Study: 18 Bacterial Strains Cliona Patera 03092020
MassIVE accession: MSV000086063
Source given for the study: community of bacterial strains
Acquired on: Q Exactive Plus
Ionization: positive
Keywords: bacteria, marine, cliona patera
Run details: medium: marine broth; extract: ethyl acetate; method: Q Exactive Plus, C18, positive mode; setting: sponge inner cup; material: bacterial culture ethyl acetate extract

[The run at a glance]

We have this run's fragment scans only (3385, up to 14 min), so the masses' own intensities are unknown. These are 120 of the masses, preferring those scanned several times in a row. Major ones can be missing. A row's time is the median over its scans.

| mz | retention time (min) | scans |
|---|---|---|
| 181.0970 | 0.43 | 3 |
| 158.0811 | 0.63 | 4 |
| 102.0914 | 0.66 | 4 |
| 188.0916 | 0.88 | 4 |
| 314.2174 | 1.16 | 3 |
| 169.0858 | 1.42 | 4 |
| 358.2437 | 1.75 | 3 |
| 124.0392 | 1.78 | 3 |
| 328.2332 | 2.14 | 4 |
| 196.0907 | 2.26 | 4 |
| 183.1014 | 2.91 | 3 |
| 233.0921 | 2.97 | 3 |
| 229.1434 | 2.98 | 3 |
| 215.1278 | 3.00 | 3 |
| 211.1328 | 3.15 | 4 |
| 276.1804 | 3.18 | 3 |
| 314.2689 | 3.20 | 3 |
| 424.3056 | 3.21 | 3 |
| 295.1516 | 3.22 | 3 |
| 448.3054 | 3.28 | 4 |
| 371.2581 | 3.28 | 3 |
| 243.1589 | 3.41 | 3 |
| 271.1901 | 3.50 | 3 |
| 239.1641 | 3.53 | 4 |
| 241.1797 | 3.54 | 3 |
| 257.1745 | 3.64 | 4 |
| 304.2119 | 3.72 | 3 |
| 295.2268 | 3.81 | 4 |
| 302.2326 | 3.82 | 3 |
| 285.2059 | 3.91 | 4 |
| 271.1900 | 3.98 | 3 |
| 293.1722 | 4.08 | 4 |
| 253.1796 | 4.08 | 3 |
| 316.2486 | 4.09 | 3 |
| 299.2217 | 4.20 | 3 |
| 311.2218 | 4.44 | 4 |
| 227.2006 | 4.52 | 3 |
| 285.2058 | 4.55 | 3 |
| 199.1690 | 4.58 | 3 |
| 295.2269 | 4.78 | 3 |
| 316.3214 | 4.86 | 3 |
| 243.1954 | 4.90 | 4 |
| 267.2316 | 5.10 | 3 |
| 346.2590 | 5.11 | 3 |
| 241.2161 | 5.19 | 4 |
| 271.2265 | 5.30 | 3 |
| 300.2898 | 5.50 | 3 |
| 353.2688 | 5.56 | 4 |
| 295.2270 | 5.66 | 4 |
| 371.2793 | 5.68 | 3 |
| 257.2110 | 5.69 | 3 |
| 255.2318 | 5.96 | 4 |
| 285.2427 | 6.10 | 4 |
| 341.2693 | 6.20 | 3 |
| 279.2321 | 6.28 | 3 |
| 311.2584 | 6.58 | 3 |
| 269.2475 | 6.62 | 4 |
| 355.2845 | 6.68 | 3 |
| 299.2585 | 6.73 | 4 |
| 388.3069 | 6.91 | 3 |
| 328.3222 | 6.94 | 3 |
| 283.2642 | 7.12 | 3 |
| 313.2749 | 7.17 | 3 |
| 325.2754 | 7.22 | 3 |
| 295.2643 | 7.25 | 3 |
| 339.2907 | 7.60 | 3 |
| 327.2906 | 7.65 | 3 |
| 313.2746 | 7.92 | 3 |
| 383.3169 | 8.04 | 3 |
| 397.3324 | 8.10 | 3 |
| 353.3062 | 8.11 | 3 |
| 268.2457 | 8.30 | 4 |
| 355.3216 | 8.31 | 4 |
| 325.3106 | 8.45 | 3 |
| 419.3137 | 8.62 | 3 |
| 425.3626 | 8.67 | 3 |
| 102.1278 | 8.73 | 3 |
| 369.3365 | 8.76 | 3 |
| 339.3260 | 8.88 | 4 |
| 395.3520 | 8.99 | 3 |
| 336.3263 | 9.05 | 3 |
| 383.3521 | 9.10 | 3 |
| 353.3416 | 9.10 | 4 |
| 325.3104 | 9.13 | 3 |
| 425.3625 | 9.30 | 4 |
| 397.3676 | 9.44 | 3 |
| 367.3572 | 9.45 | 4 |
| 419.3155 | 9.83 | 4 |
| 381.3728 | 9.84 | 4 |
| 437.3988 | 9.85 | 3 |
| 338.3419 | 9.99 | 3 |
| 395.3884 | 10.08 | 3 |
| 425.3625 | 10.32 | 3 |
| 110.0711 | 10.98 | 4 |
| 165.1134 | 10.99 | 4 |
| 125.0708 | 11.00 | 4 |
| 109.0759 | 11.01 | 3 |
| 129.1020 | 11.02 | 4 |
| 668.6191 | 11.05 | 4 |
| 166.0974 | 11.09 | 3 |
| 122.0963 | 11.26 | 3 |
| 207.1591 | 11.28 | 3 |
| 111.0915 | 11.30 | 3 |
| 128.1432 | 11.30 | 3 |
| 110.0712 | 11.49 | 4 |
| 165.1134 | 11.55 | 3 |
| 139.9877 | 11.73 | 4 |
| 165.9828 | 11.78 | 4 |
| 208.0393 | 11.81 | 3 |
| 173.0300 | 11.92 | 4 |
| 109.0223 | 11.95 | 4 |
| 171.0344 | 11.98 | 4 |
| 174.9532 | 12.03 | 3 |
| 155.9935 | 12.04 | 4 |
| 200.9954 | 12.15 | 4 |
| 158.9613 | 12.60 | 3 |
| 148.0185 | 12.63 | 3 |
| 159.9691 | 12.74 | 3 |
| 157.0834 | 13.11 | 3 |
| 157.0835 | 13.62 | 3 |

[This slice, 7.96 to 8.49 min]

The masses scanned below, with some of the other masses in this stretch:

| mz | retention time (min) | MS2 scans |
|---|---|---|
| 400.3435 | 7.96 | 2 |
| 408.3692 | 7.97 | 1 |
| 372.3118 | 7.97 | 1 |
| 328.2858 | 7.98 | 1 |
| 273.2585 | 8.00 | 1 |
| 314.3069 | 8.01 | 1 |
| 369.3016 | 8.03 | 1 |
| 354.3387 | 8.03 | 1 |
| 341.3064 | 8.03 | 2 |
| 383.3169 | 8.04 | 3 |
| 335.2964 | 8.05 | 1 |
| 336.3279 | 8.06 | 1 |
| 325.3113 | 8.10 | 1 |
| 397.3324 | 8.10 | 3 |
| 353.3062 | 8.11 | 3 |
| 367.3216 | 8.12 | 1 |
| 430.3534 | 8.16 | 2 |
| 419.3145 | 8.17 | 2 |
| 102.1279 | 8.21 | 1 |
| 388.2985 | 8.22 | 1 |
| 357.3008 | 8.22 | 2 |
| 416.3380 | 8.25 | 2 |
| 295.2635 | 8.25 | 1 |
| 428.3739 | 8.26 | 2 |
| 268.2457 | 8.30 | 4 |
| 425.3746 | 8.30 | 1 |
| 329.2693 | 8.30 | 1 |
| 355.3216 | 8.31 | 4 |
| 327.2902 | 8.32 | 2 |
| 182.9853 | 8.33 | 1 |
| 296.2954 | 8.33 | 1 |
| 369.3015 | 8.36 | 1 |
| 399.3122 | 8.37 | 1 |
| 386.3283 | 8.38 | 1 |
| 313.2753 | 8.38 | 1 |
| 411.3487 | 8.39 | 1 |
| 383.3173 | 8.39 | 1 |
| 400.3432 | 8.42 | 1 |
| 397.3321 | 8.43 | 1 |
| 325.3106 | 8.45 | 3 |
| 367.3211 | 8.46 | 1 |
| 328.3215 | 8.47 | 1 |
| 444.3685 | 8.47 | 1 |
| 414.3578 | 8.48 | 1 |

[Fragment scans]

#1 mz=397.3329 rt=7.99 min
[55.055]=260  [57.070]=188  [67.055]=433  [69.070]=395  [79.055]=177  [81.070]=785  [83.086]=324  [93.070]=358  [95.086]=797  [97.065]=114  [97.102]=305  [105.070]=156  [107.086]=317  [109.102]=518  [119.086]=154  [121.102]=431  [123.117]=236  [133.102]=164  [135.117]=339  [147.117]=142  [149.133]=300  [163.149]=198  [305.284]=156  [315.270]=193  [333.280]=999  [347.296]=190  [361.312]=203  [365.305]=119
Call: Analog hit: FA 22:1 | [M+H]+ | delta +58.0055 | +C2H2O2. So [M+H]+ of C24H44O4. The scaffold is a hypothesis.
Fragment ions:
- 55.055 C4H7+
- 57.070 C4H9+
- 67.055 C5H7+
- 69.070 C5H9+
- 79.055 C6H7+
- 81.070 C6H9+
- 83.086 C6H11+
- 93.070 C7H9+
- 95.086 C7H11+
- 97.065 C6H9O+
- 97.102 C7H13+
- 107.086 C8H11+
- 109.102 C8H13+
- 123.117 C9H15+
- 135.117 C10H15+
- 149.133 C11H17+
- 163.149 C12H19+
- 361.312 C24H41O2+ (2 H2O lost)

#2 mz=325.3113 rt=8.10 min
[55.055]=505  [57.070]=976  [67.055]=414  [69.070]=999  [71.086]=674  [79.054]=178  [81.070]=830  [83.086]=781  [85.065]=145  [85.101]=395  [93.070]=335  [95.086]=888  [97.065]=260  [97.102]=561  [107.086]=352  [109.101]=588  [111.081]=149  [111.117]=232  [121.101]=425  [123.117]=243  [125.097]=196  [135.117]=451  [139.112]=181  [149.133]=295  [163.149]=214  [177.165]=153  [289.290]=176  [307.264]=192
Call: Probably FA 21:1, C21H40O2, as [M+H]+.
Fragment ions:
- 55.055 C4H7+
- 57.070 C4H9+
- 67.055 C5H7+
- 69.070 C5H9+
- 71.086 C5H11+
- 79.054 C6H7+
- 81.070 C6H9+
- 83.086 C6H11+
- 85.065 C5H9O+
- 85.101 C6H13+
- 93.070 C7H9+
- 95.086 C7H11+
- 97.065 C6H9O+
- 97.102 C7H13+
- 107.086 C8H11+
- 109.101 C8H13+
- 111.081 C7H11O+
- 111.117 C8H15+
- 123.117 C9H15+
- 125.097 C8H13O+
- 135.117 C10H15+
- 139.112 C9H15O+
- 149.133 C11H17+
- 163.149 C12H19+
- 177.165 C13H21+
- 289.290 C21H37+ (2 H2O lost)

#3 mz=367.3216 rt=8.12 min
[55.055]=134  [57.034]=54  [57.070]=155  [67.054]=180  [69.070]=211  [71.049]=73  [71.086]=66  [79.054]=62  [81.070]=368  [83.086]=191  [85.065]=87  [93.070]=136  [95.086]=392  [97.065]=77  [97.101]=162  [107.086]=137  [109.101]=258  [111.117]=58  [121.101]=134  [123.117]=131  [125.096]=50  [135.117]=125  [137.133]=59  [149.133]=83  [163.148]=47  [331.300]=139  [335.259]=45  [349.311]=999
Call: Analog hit: FA 22:1 | [M+H]+ | delta +27.9949 | +CO. Formula C23H42O3, [M+H]+. The formula is firmer than the structure.
Fragment ions:
- 55.055 C4H7+
- 57.070 C4H9+
- 67.054 C5H7+
- 69.070 C5H9+
- 71.049 C4H7O+
- 71.086 C5H11+
- 81.070 C6H9+
- 83.086 C6H11+
- 85.065 C5H9O+
- 93.070 C7H9+
- 95.086 C7H11+
- 97.065 C6H9O+
- 97.101 C7H13+
- 107.086 C8H11+
- 109.101 C8H13+
- 111.117 C8H15+
- 123.117 C9H15+
- 125.096 C8H13O+
- 135.117 C10H15+
- 137.133 C10H17+
- 149.133 C11H17+
- 163.148 C12H19+
- 331.300 C23H39O+ (2 H2O lost)
- 349.311 C23H41O2+ (H2O lost)

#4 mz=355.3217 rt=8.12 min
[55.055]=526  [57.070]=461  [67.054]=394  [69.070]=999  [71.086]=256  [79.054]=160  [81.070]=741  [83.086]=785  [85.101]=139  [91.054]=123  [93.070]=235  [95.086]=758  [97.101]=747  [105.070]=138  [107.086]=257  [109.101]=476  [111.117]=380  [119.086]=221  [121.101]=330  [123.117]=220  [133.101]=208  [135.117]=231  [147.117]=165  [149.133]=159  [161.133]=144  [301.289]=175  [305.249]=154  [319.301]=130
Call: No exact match. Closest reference: FA 22:1 ([M+H]+ 339.3258), shifted by +15.9949 (+O). That gives C22H42O3 ([M+H]+). Probably an extra oxygen (hydroxylated or oxidized form); the site is not known. The scaffold is a hypothesis.
Fragment ions:
- 55.055 C4H7+
- 57.070 C4H9+
- 67.054 C5H7+
- 69.070 C5H9+
- 71.086 C5H11+
- 79.054 C6H7+
- 81.070 C6H9+
- 83.086 C6H11+
- 85.101 C6H13+
- 93.070 C7H9+
- 95.086 C7H11+
- 97.101 C7H13+
- 107.086 C8H11+
- 109.101 C8H13+
- 111.117 C8H15+
- 123.117 C9H15+
- 135.117 C10H15+
- 149.133 C11H17+
- 319.301 C22H39O+ (2 H2O lost)

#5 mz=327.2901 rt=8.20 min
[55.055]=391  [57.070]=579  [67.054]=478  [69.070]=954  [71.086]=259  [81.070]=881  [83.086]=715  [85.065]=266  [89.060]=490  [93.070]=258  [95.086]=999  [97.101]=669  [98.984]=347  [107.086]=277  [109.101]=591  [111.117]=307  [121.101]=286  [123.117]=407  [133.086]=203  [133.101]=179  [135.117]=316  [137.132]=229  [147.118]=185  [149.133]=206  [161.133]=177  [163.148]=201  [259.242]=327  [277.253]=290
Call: Composition C20H39O3+; not identified further.
Fragment ions:
- 55.055 C4H7+
- 57.070 C4H9+
- 67.054 C5H7+
- 69.070 C5H9+
- 71.086 C5H11+
- 81.070 C6H9+
- 83.086 C6H11+
- 85.065 C5H9O+
- 93.070 C7H9+
- 95.086 C7H11+
- 97.101 C7H13+
- 107.086 C8H11+
- 109.101 C8H13+
- 111.117 C8H15+
- 123.117 C9H15+
- 133.101 C10H13+
- 135.117 C10H15+
- 137.132 C10H17+
- 147.118 C11H15+
- 149.133 C11H17+
- 161.133 C12H17+
- 163.148 C12H19+
- 259.242 C19H31+
- 277.253 C19H33O+

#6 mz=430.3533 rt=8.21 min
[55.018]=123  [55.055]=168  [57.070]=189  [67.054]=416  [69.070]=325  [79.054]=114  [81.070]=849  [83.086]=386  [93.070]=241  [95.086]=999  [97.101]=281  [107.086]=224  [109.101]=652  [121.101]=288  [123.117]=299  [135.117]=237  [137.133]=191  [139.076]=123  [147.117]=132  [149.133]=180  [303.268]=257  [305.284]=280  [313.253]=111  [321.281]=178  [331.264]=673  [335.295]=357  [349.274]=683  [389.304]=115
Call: Composition C24H48NO5+; not identified further.
Fragment ions:
- 55.018 C3H3O+
- 55.055 C4H7+
- 57.070 C4H9+
- 67.054 C5H7+
- 69.070 C5H9+
- 79.054 C6H7+
- 81.070 C6H9+
- 83.086 C6H11+
- 93.070 C7H9+
- 95.086 C7H11+
- 97.101 C7H13+
- 107.086 C8H11+
- 109.101 C8H13+
- 123.117 C9H15+
- 135.117 C10H15+
- 137.133 C10H17+
- 139.076 C8H11O2+
- 147.117 C11H15+
- 149.133 C11H17+
- 303.268 C21H35O+
- 305.284 C21H37O+
- 313.253 C22H33O+
- 321.281 C21H37O2+
- 331.264 C22H35O2+
- 335.295 C22H39O2+
- 349.274 C22H37O3+

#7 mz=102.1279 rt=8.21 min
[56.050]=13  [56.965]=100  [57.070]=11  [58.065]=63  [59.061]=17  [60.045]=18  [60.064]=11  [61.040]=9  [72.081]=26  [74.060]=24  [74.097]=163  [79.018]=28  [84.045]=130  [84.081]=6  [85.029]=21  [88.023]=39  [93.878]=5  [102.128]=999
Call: Likely Triethylamine, CCN(CC)CC (C6H15N, [M+H]+).

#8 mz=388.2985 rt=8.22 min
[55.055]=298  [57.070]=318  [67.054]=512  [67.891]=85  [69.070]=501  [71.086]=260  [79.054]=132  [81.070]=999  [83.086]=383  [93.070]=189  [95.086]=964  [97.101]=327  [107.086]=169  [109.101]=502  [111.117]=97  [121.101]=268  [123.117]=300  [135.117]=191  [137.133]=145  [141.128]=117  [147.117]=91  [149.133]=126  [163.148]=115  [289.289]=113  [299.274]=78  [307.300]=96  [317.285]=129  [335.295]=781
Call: Ion formula probably C22H43ClNO2+.
Fragment ions:
- 55.055 C4H7+
- 57.070 C4H9+
- 67.054 C5H7+
- 69.070 C5H9+
- 71.086 C5H11+
- 79.054 C6H7+
- 81.070 C6H9+
- 83.086 C6H11+
- 93.070 C7H9+
- 95.086 C7H11+
- 97.101 C7H13+
- 107.086 C8H11+
- 109.101 C8H13+
- 111.117 C8H15+
- 123.117 C9H15+
- 135.117 C10H15+
- 137.133 C10H17+
- 141.128 C9H17O+
- 147.117 C11H15+
- 149.133 C11H17+
- 163.148 C12H19+
- 289.289 C21H37+
- 307.300 C21H39O+ (CH4ClNO lost)

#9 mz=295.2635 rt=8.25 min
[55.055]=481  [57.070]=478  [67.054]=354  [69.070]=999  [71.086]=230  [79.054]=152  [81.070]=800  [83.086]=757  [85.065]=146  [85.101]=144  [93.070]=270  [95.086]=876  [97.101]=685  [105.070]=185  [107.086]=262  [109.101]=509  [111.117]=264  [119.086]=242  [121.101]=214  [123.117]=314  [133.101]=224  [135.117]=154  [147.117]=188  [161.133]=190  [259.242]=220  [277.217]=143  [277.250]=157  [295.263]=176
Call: Composition C19H35O2+; not identified further. Likely class: Fatty Acyls.
Fragment ions:
- 55.055 C4H7+
- 57.070 C4H9+
- 67.054 C5H7+
- 69.070 C5H9+
- 71.086 C5H11+
- 79.054 C6H7+
- 81.070 C6H9+
- 83.086 C6H11+
- 85.065 C5H9O+
- 85.101 C6H13+
- 93.070 C7H9+
- 95.086 C7H11+
- 97.101 C7H13+
- 105.070 C8H9+
- 107.086 C8H11+
- 109.101 C8H13+
- 111.117 C8H15+
- 119.086 C9H11+
- 123.117 C9H15+
- 133.101 C10H13+
- 135.117 C10H15+
- 147.117 C11H15+
- 161.133 C12H17+
- 259.242 C19H31+ (2 H2O lost)
- 295.263 C19H35O2+ (precursor)

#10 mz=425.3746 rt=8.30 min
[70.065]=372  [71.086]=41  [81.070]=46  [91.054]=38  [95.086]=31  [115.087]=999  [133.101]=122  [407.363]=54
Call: Level 3: related to FA 16:1 amide of ornithine, with +C4H8 (+56.0626 Da). Ion C25H49N2O3+, neutral C25H48N2O3. Probably C4H8 more (longer chain); the site is not known. Treat the relationship as a lead only.
Fragment ions:
- 70.065 C4H8N+
- 81.070 C6H9+
- 91.054 C7H7+
- 95.086 C7H11+
- 115.087 C5H11N2O+
- 133.101 C10H13+
- 407.363 C25H47N2O2+ (H2O lost)

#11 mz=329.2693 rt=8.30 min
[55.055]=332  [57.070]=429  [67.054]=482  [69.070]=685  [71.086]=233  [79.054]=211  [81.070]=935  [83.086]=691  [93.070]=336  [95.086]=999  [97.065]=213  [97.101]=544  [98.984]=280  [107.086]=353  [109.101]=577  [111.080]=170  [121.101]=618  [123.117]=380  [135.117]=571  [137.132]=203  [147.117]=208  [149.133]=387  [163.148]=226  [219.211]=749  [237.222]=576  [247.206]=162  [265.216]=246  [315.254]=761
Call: Likely formula C19H36O4 ([M+H]+, ion C19H37O4+).
Fragment ions:
- 55.055 C4H7+
- 57.070 C4H9+
- 67.054 C5H7+
- 69.070 C5H9+
- 71.086 C5H11+
- 79.054 C6H7+
- 81.070 C6H9+
- 83.086 C6H11+
- 93.070 C7H9+
- 95.086 C7H11+
- 97.065 C6H9O+
- 97.101 C7H13+
- 107.086 C8H11+
- 109.101 C8H13+
- 111.080 C7H11O+
- 123.117 C9H15+
- 135.117 C10H15+
- 137.132 C10H17+
- 147.117 C11H15+
- 149.133 C11H17+
- 163.148 C12H19+
- 219.211 C16H27+
- 237.222 C16H29O+ (C3H8O3 lost)
- 247.206 C17H27O+
- 265.216 C17H29O2+
- 315.254 C18H35O4+ (CH2 lost)

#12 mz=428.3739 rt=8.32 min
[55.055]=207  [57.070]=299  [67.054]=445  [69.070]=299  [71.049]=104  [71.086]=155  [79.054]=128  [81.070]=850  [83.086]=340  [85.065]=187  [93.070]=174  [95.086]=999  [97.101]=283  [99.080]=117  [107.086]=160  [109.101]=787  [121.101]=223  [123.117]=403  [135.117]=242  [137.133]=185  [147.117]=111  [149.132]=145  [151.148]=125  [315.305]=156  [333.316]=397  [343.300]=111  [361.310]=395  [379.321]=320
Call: Composition C25H50NO4+; not identified further.
Fragment ions:
- 55.055 C4H7+
- 57.070 C4H9+
- 67.054 C5H7+
- 69.070 C5H9+
- 71.049 C4H7O+
- 71.086 C5H11+
- 79.054 C6H7+
- 81.070 C6H9+
- 83.086 C6H11+
- 85.065 C5H9O+
- 93.070 C7H9+
- 95.086 C7H11+
- 97.101 C7H13+
- 99.080 C6H11O+
- 107.086 C8H11+
- 109.101 C8H13+
- 123.117 C9H15+
- 135.117 C10H15+
- 137.133 C10H17+
- 147.117 C11H15+
- 149.132 C11H17+
- 151.148 C11H19+
- 315.305 C23H39+
- 333.316 C23H41O+
- 343.300 C24H39O+
- 361.310 C24H41O2+
- 379.321 C24H43O3+

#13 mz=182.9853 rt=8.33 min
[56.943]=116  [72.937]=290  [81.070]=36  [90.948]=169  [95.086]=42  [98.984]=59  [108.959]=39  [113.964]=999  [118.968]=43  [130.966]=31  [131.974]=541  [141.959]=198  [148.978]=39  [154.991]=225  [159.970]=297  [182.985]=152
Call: Likely inorganic or metal-containing ion. This scan alone may not settle the call.

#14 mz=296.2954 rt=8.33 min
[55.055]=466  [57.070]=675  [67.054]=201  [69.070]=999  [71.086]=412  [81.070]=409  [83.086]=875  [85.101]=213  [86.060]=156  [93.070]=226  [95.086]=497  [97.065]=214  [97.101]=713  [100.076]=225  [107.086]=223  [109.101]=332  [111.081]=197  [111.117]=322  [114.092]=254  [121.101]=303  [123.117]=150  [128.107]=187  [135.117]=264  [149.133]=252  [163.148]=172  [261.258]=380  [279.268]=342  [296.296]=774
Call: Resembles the [M+H]+ spectrum of FA 22:1 amide (m/z 338.3417); the precursor differs by -C3H6. Likely C19H37NO, observed as [M+H]+. Most simply C3H6 fewer (shorter chain), position undetermined.
Fragment ions:
- 55.055 C4H7+
- 57.070 C4H9+
- 67.054 C5H7+
- 69.070 C5H9+
- 71.086 C5H11+
- 81.070 C6H9+
- 83.086 C6H11+
- 85.101 C6H13+
- 86.060 C4H8NO+
- 93.070 C7H9+
- 95.086 C7H11+
- 97.065 C6H9O+
- 97.101 C7H13+
- 100.076 C5H10NO+
- 107.086 C8H11+
- 109.101 C8H13+
- 111.081 C7H11O+
- 111.117 C8H15+
- 114.092 C6H12NO+
- 123.117 C9H15+
- 128.107 C7H14NO+
- 135.117 C10H15+
- 149.133 C11H17+
- 261.258 C19H33+ (H2O + NH3 lost)
- 279.268 C19H35O+ (NH3 lost)
- 296.296 C19H38NO+ (precursor)

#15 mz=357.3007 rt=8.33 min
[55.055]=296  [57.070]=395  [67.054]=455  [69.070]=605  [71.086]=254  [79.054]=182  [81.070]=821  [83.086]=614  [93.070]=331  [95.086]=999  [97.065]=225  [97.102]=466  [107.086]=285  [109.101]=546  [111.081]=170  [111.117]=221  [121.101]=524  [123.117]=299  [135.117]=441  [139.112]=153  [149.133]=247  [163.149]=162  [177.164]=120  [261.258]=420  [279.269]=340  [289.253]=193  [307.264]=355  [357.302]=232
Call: [M+H]+ of MG 18:1, C21H40O4.
Fragment ions:
- 55.055 C4H7+
- 57.070 C4H9+
- 67.054 C5H7+
- 69.070 C5H9+
- 71.086 C5H11+
- 79.054 C6H7+
- 81.070 C6H9+
- 83.086 C6H11+
- 93.070 C7H9+
- 95.086 C7H11+
- 97.065 C6H9O+
- 97.102 C7H13+
- 107.086 C8H11+
- 109.101 C8H13+
- 111.081 C7H11O+
- 111.117 C8H15+
- 123.117 C9H15+
- 135.117 C10H15+
- 139.112 C9H15O+
- 149.133 C11H17+
- 163.149 C12H19+
- 177.164 C13H21+
- 261.258 C19H33+
- 279.269 C19H35O+ (C2H6O3 lost)
- 289.253 C20H33O+
- 307.264 C20H35O2+
- 357.302 C21H41O4+ (precursor)

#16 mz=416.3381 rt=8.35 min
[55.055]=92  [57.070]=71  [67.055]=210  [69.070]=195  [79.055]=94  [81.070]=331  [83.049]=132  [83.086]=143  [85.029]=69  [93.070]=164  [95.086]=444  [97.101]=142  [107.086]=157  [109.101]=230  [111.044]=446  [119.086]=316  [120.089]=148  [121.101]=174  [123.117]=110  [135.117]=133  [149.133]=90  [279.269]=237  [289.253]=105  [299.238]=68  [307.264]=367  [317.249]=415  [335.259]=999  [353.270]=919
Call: Likely formula C23H42O5 ([M+NH4]+, ion C23H46NO5+).
Fragment ions:
- 55.055 C4H7+
- 57.070 C4H9+
- 67.055 C5H7+
- 69.070 C5H9+
- 79.055 C6H7+
- 81.070 C6H9+
- 83.049 C5H7O+
- 83.086 C6H11+
- 85.029 C4H5O2+
- 93.070 C7H9+
- 95.086 C7H11+
- 97.101 C7H13+
- 107.086 C8H11+
- 109.101 C8H13+
- 111.044 C6H7O2+
- 119.086 C9H11+
- 123.117 C9H15+
- 135.117 C10H15+
- 149.133 C11H17+
- 279.269 C19H35O+
- 289.253 C20H33O+
- 299.238 C21H31O+
- 307.264 C20H35O2+
- 317.249 C21H33O2+
- 335.259 C21H35O3+
- 353.270 C21H37O4+

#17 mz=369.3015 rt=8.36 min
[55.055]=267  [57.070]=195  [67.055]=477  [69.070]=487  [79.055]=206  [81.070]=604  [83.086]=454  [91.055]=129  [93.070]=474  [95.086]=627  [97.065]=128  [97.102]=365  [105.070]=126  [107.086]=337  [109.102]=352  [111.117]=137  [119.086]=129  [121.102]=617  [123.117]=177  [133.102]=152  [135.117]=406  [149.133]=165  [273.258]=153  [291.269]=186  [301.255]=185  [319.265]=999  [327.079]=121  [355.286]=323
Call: Likely formula C22H40O4 ([M+H]+, ion C22H41O4+). Likely class: Fatty Acyls.
Fragment ions:
- 55.055 C4H7+
- 57.070 C4H9+
- 67.055 C5H7+
- 69.070 C5H9+
- 79.055 C6H7+
- 81.070 C6H9+
- 83.086 C6H11+
- 91.055 C7H7+
- 93.070 C7H9+
- 95.086 C7H11+
- 97.065 C6H9O+
- 97.102 C7H13+
- 105.070 C8H9+
- 107.086 C8H11+
- 109.102 C8H13+
- 111.117 C8H15+
- 119.086 C9H11+
- 123.117 C9H15+
- 133.102 C10H13+
- 135.117 C10H15+
- 149.133 C11H17+
- 273.258 C20H33+
- 291.269 C20H35O+ (C2H6O3 lost)
- 319.265 C21H35O2+
- 355.286 C21H39O4+ (CH2 lost)

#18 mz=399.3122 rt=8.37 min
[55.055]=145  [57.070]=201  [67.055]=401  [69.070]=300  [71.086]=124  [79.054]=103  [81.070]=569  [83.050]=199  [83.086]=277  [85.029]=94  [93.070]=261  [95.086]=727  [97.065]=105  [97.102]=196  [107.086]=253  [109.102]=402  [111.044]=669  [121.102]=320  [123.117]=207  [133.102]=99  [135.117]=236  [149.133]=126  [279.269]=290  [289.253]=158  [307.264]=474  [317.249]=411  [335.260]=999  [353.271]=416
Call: Likely formula C23H42O5 ([M+H]+, ion C23H43O5+).
Chance of each structure for C23H42O5 [M+H]+:
- CCCCCCCCCCCCCCCC1(OC)C=CC(CC(=O)OC)OO1, p=43%
- something else, p=57%
Fragment ions:
- 55.055 C4H7+
- 57.070 C4H9+
- 67.055 C5H7+
- 69.070 C5H9+
- 71.086 C5H11+
- 79.054 C6H7+
- 81.070 C6H9+
- 83.050 C5H7O+
- 83.086 C6H11+
- 85.029 C4H5O2+
- 93.070 C7H9+
- 95.086 C7H11+
- 97.065 C6H9O+
- 97.102 C7H13+
- 107.086 C8H11+
- 109.102 C8H13+
- 111.044 C6H7O2+
- 123.117 C9H15+
- 133.102 C10H13+
- 135.117 C10H15+
- 149.133 C11H17+
- 279.269 C19H35O+
- 289.253 C20H33O+
- 307.264 C20H35O2+ (C3H8O3 lost)
- 335.260 C21H35O3+
- 353.271 C21H37O4+ (C2H6O lost)

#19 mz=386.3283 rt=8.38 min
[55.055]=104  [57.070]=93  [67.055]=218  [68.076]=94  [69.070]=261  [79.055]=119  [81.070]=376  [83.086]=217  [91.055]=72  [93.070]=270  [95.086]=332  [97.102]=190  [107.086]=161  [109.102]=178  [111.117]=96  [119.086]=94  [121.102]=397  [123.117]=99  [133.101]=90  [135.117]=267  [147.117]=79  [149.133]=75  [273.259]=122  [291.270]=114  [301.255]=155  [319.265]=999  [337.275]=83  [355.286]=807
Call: Appears at about the same time as scan 17, and the two masses fit one molecule, C22H40O4, as [M+H]+ there and [M+NH4]+ here. That would make the ion C22H44NO4+.
Fragment ions:
- 55.055 C4H7+
- 57.070 C4H9+
- 67.055 C5H7+
- 69.070 C5H9+
- 79.055 C6H7+
- 81.070 C6H9+
- 83.086 C6H11+
- 91.055 C7H7+
- 93.070 C7H9+
- 95.086 C7H11+
- 97.102 C7H13+
- 107.086 C8H11+
- 109.102 C8H13+
- 111.117 C8H15+
- 119.086 C9H11+
- 123.117 C9H15+
- 133.101 C10H13+
- 135.117 C10H15+
- 147.117 C11H15+
- 149.133 C11H17+
- 273.259 C20H33+
- 337.275 C21H37O3+
- 355.286 C21H39O4+ (CH5N lost)

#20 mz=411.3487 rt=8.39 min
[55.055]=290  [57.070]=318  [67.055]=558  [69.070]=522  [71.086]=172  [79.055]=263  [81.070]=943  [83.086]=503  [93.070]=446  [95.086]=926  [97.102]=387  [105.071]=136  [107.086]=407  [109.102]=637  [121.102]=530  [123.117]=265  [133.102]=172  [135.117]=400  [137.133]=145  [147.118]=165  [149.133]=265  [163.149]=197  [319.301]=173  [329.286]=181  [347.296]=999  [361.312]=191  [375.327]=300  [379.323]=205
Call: Composition C25H47O4+; not identified further.
Fragment ions:
- 55.055 C4H7+
- 57.070 C4H9+
- 67.055 C5H7+
- 69.070 C5H9+
- 71.086 C5H11+
- 79.055 C6H7+
- 81.070 C6H9+
- 83.086 C6H11+
- 93.070 C7H9+
- 95.086 C7H11+
- 97.102 C7H13+
- 105.071 C8H9+
- 107.086 C8H11+
- 109.102 C8H13+
- 123.117 C9H15+
- 133.102 C10H13+
- 135.117 C10H15+
- 137.133 C10H17+
- 147.118 C11H15+
- 149.133 C11H17+
- 163.149 C12H19+
- 319.301 C22H39O+ (C3H8O3 lost)
- 347.296 C23H39O2+
- 361.312 C24H41O2+
- 375.327 C25H43O2+ (2 H2O lost)
- 379.323 C24H43O3+ (CH4O lost)

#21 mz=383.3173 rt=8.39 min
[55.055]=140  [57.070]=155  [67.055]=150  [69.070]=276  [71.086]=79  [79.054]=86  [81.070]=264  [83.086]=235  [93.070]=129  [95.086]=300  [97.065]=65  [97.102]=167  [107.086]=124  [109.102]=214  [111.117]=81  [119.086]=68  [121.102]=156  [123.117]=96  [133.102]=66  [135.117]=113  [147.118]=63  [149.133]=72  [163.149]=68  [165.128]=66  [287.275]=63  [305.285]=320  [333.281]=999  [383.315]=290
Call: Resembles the [M+H-H2O]+ spectrum of FA 18:1;O methyl ester (m/z 295.2632); the precursor differs by +C4H8O2. Ion formula C23H43O4+. The link is tentative.
Fragment ions:
- 55.055 C4H7+
- 57.070 C4H9+
- 67.055 C5H7+
- 69.070 C5H9+
- 71.086 C5H11+
- 79.054 C6H7+
- 81.070 C6H9+
- 83.086 C6H11+
- 93.070 C7H9+
- 95.086 C7H11+
- 97.065 C6H9O+
- 97.102 C7H13+
- 107.086 C8H11+
- 109.102 C8H13+
- 111.117 C8H15+
- 119.086 C9H11+
- 123.117 C9H15+
- 133.102 C10H13+
- 135.117 C10H15+
- 149.133 C11H17+
- 163.149 C12H19+
- 165.128 C11H17O+
- 333.281 C22H37O2+
- 383.315 C23H43O4+ (precursor)

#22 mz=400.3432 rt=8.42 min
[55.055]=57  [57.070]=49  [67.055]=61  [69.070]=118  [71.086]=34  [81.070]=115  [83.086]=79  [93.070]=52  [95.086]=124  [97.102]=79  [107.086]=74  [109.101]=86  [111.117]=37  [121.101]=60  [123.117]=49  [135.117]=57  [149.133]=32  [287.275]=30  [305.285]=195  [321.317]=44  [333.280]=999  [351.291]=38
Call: A weak lead: FA 22:2;O2 methyl ester, C23H42O4, [M+NH4]+.
Fragment ions:
- 55.055 C4H7+
- 57.070 C4H9+
- 67.055 C5H7+
- 69.070 C5H9+
- 81.070 C6H9+
- 83.086 C6H11+
- 93.070 C7H9+
- 95.086 C7H11+
- 97.102 C7H13+
- 107.086 C8H11+
- 109.101 C8H13+
- 123.117 C9H15+
- 135.117 C10H15+
- 305.285 C21H37O+
- 321.317 C22H41O+ (CH5NO3 lost)
- 333.280 C22H37O2+

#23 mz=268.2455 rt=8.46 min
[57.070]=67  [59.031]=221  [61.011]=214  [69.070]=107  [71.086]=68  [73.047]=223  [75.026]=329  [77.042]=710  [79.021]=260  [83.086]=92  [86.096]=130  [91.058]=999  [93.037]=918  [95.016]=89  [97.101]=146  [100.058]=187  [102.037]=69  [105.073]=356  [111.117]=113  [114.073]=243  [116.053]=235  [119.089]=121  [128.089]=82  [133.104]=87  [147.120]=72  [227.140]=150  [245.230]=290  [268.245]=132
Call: Fragments with one fitting formula: 57.070 C4H9+. No confident formula. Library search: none.

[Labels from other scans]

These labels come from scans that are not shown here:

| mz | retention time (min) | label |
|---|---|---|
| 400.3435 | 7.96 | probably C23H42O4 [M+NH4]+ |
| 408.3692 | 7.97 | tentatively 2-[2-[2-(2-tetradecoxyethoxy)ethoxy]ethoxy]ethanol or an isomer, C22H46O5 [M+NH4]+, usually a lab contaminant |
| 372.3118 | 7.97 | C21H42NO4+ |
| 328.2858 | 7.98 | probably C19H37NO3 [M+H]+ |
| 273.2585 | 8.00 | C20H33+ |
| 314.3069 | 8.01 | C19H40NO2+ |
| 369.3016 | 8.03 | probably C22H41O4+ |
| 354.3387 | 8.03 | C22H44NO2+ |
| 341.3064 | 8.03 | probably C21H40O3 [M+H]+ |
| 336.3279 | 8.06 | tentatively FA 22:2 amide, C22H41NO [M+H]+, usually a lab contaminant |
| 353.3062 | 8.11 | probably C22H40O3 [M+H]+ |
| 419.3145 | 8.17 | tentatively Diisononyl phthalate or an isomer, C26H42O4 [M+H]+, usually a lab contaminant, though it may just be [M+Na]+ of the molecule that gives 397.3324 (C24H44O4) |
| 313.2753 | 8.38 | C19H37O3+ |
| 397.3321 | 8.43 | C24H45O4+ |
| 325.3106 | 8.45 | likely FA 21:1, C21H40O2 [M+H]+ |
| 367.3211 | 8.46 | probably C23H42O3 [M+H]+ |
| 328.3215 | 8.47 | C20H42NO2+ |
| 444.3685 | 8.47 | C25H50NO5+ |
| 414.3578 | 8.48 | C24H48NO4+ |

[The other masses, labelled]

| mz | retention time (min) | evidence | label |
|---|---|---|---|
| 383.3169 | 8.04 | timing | probably [M+H]+ of the molecule that gives 400.3435 (C23H42O4) |
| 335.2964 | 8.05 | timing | probably [M+H-H2O]+ of the molecule that gives 353.3062 (C22H40O3) |
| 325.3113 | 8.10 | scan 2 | likely FA 21:1, C21H40O2 [M+H]+ |
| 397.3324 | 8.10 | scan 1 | probably C24H44O4 [M+H]+ |
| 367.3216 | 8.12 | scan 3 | probably C23H42O3 [M+H]+ |
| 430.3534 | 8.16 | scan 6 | C24H48NO5+ |
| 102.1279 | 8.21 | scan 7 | likely Triethylamine, C6H15N [M+H]+, usually a lab contaminant |
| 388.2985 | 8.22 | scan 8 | tentatively C22H43ClNO2+ |
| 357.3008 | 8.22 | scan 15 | MG 18:1, C21H40O4 [M+H]+ |
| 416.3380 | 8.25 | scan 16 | probably C23H42O5 [M+NH4]+ |
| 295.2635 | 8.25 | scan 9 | C19H35O2+ |
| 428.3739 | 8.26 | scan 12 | C25H50NO4+ |
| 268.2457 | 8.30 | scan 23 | unlabelled |
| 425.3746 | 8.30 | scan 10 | C25H49N2O3+ |
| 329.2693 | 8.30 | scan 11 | probably C19H36O4 [M+H]+ |
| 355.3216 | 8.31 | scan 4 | probably C22H42O3 [M+H]+ |
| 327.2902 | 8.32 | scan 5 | C20H39O3+ |
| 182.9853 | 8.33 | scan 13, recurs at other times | probably an inorganic or metal-containing ion (perhaps background, or a peak's tail) |
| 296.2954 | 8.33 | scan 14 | probably C19H37NO [M+H]+ |
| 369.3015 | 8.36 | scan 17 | probably C22H40O4 [M+H]+ |
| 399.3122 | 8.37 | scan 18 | probably C23H42O5 [M+H]+ |
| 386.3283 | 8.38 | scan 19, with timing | probably [M+NH4]+ of the molecule that gives 369.3015 (C22H40O4) |
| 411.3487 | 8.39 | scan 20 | C25H47O4+ |
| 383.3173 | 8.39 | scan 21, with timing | probably [M+H]+ of the molecule that gives 400.3432 (tentatively FA 22:2;O2 methyl ester) |
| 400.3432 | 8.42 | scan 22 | tentatively FA 22:2;O2 methyl ester, C23H42O4 [M+NH4]+ |

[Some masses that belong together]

- At 7.96 min, 2 masses probably come from one molecule, C23H42O4: 400.3435 [M+NH4]+ and 383.3169 [M+H]+.
- At 8.11 min, 2 masses probably come from one molecule, C22H40O3: 353.3062 [M+H]+ and 335.2964 [M+H-H2O]+.
- At 8.36 min, 2 masses probably come from one molecule, C22H40O4: 369.3015 [M+H]+ and 386.3283 [M+NH4]+.
- At 8.42 min, 2 masses probably come from one molecule, tentatively FA 22:2;O2 methyl ester (C23H42O4): 400.3432 [M+NH4]+ and 383.3173 [M+H]+.